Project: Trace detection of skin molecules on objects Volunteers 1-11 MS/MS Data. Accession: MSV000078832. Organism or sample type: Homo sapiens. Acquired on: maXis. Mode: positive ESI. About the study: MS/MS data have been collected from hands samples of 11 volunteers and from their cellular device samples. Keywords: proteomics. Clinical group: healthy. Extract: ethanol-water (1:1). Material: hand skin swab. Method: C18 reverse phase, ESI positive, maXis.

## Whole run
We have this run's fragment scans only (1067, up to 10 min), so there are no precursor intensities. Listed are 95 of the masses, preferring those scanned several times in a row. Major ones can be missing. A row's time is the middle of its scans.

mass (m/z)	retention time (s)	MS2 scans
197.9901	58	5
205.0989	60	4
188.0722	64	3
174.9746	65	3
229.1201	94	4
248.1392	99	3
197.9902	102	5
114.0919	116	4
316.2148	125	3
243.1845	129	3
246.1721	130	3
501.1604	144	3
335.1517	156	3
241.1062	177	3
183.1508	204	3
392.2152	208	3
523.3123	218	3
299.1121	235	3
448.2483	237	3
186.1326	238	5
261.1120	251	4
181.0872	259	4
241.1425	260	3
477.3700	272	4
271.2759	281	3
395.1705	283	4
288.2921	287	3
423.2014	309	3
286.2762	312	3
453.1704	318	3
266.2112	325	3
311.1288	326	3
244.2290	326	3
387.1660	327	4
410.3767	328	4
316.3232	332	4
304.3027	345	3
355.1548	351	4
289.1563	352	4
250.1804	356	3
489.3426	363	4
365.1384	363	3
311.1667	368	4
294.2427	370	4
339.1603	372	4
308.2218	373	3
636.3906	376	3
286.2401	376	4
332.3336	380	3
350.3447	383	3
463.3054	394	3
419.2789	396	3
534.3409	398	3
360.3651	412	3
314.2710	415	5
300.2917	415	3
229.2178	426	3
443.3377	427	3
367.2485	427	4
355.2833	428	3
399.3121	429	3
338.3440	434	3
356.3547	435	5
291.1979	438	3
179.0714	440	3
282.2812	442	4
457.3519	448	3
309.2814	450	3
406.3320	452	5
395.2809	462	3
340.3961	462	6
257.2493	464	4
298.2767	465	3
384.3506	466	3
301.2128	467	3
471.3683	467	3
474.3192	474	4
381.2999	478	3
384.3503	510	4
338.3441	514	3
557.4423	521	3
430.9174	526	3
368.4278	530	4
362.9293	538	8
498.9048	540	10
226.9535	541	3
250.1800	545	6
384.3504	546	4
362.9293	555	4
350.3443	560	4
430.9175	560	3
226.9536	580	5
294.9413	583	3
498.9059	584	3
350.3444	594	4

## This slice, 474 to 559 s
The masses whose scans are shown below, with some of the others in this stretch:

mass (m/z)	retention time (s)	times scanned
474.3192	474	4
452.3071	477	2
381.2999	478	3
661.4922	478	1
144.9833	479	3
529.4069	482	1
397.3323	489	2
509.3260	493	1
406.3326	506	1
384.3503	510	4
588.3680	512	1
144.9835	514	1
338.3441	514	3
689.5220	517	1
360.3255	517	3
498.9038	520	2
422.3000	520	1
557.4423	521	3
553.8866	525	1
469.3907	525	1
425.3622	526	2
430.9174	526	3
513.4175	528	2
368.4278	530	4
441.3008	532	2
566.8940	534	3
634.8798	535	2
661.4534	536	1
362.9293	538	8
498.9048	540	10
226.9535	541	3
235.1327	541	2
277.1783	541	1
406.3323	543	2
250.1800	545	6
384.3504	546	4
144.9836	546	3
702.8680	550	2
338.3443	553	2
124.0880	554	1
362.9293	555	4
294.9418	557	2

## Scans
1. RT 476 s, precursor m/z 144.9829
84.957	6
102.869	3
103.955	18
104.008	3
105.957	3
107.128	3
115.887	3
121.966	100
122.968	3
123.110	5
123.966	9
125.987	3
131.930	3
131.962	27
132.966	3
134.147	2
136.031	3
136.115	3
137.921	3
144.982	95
Reads as inorganic or metal-containing ion. (p = 0.80)

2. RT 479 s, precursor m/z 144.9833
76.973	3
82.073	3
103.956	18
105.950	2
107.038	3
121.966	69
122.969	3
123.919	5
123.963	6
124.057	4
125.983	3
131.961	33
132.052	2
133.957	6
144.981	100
Reads as inorganic or metal-containing ion. This scan alone may not settle the call. (p = 0.78)

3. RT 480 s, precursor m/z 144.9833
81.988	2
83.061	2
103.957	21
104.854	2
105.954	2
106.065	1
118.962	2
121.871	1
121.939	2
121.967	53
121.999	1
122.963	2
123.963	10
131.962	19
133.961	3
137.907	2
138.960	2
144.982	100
Reads as inorganic or metal-containing ion. (p = 0.80)

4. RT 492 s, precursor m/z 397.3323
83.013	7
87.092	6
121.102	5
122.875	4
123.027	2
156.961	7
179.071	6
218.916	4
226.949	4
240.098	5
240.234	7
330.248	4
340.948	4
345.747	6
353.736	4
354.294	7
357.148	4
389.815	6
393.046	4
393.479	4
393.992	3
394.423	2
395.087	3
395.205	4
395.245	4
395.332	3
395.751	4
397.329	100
By mass alone: 121.102 C9H13+, 87.092 C4H11N2+, 83.013 C4H3O2+.

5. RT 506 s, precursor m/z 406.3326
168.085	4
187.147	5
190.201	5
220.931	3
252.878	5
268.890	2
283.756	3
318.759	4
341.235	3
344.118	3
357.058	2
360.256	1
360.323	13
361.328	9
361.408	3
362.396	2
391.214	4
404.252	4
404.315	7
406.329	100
The ion is C23H45NNaO3+. This ion alone may not settle the call.

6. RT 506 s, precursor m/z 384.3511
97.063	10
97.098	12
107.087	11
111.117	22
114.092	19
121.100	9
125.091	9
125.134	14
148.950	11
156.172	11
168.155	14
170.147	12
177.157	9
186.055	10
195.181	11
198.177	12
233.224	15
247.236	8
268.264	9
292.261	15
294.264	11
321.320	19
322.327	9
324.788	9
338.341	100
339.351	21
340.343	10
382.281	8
The ion is C23H46NO3+.

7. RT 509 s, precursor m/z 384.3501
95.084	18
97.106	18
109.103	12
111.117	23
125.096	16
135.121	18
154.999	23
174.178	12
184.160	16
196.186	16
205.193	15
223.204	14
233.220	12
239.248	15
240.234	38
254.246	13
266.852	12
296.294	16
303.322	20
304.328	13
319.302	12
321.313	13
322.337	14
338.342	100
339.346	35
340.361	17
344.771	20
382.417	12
The ion is C23H46NO3+. This scan alone may not settle the call. Some main peaks are unassigned, so the spectrum may be mixed.

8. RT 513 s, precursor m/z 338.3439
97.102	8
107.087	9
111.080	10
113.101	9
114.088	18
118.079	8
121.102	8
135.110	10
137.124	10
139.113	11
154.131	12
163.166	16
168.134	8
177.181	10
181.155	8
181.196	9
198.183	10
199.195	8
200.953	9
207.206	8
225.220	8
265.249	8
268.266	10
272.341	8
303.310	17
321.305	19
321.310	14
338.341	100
Tentative composition C22H44NO+.

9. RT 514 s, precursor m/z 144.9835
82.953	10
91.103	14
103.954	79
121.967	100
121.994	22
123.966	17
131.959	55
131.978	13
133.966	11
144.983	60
Reads as inorganic or metal-containing ion. (p = 0.80)

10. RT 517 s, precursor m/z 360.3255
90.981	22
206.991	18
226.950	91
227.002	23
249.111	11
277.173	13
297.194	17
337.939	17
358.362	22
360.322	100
Tentative composition C22H43NNaO+. This ion alone may not settle the call. Some main peaks are unassigned, so the spectrum may be mixed.

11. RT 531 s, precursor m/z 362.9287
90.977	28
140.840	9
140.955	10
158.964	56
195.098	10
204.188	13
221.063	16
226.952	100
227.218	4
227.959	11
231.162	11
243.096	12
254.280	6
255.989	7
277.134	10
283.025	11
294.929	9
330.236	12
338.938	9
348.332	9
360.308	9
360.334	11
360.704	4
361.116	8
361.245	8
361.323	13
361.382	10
Reads as salt cluster ion. This scan alone may not settle the call. (p = 0.77)

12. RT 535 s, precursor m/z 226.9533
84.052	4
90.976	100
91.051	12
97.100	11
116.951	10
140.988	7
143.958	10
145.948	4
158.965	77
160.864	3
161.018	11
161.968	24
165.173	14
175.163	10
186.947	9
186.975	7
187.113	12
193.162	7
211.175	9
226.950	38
Reads as salt cluster ion. (p = 0.80)

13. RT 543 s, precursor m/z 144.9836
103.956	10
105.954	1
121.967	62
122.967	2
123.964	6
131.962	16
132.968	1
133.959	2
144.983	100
Reads as inorganic or metal-containing ion. This scan alone may not settle the call. (p = 0.73)

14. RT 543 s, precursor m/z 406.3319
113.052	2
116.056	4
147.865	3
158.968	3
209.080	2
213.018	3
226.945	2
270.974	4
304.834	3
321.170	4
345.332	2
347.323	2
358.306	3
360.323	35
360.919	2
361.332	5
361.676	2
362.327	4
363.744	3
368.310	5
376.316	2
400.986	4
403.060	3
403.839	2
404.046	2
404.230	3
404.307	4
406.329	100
The ion is C23H45NNaO3+. This ion alone may not settle the call. (p = 0.90).
Peak formulas, by exact mass:
  m/z 358.306 C22H41NNaO+
  m/z 360.323 C22H43NNaO+
  m/z 376.316 C22H43NNaO2+
  m/z 406.329 C23H45NNaO3+ precursor

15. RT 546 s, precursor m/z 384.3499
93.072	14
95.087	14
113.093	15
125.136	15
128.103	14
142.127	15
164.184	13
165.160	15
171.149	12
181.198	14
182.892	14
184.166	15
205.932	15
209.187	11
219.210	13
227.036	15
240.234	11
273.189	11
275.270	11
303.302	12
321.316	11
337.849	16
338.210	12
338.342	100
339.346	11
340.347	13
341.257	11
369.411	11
The ion is C23H46NO3+. Some main peaks are unassigned, so the spectrum may be mixed.

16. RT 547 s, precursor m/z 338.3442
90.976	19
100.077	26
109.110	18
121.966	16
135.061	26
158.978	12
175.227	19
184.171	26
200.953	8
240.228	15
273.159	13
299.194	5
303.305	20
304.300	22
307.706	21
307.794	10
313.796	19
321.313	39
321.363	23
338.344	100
Ion C22H44NO+, likely [M+H]+ of C22H43NO; structure open.

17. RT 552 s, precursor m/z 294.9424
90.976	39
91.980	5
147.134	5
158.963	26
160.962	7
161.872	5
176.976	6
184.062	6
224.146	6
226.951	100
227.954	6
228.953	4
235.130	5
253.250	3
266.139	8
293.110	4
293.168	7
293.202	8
Reads as salt cluster ion. (p = 0.80)

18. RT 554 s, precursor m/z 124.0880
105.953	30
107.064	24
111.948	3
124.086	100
Ion C6H10N3+, likely [M+H]+ of C6H9N3; structure open.

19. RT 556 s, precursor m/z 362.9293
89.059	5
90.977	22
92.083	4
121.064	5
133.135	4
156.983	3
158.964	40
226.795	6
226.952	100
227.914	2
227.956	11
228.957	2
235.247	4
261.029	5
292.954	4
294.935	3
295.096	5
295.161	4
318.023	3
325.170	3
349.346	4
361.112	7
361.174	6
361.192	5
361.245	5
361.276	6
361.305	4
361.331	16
Reads as salt cluster ion. (p = 0.80)

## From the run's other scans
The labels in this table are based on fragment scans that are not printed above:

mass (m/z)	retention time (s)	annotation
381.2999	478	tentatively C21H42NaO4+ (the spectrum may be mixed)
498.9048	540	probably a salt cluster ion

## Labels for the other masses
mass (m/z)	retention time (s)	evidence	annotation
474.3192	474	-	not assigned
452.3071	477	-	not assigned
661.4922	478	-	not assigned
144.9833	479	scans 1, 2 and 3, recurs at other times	probably an inorganic or metal-containing ion (perhaps background, or a peak's tail)
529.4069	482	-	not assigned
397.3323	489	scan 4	not assigned
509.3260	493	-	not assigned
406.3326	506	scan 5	probably C23H45NNaO3+
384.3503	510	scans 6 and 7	probably C23H46NO3+
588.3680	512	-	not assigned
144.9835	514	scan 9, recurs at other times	probably an inorganic or metal-containing ion (perhaps background, or a peak's tail)
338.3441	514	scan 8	tentatively C22H44NO+
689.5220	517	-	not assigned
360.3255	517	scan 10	tentatively C22H43NNaO+ (the spectrum may be mixed)
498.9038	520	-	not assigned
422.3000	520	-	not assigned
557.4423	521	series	probably an ethoxylated polymer, in a series 44.026 Da apart in neutral mass
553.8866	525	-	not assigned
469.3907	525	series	probably an ethoxylated polymer, in a series 44.026 Da apart in neutral mass
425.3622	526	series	probably an ethoxylated polymer, in a series 44.026 Da apart in neutral mass
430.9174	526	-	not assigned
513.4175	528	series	probably an ethoxylated polymer, in a series 44.026 Da apart in neutral mass
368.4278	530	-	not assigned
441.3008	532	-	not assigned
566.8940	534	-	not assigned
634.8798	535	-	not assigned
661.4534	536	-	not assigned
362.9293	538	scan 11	probably a salt cluster ion
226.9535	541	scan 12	probably a salt cluster ion
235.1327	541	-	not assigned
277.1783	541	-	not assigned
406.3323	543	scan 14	probably C23H45NNaO3+
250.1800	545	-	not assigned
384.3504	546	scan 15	probably C23H46NO3+ (the spectrum may be mixed)
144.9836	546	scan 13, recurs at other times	probably an inorganic or metal-containing ion (perhaps background, or a peak's tail)
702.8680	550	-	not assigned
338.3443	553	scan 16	probably C22H43NO [M+H]+
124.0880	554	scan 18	probably C6H9N3 [M+H]+
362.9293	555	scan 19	probably a salt cluster ion
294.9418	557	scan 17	probably a salt cluster ion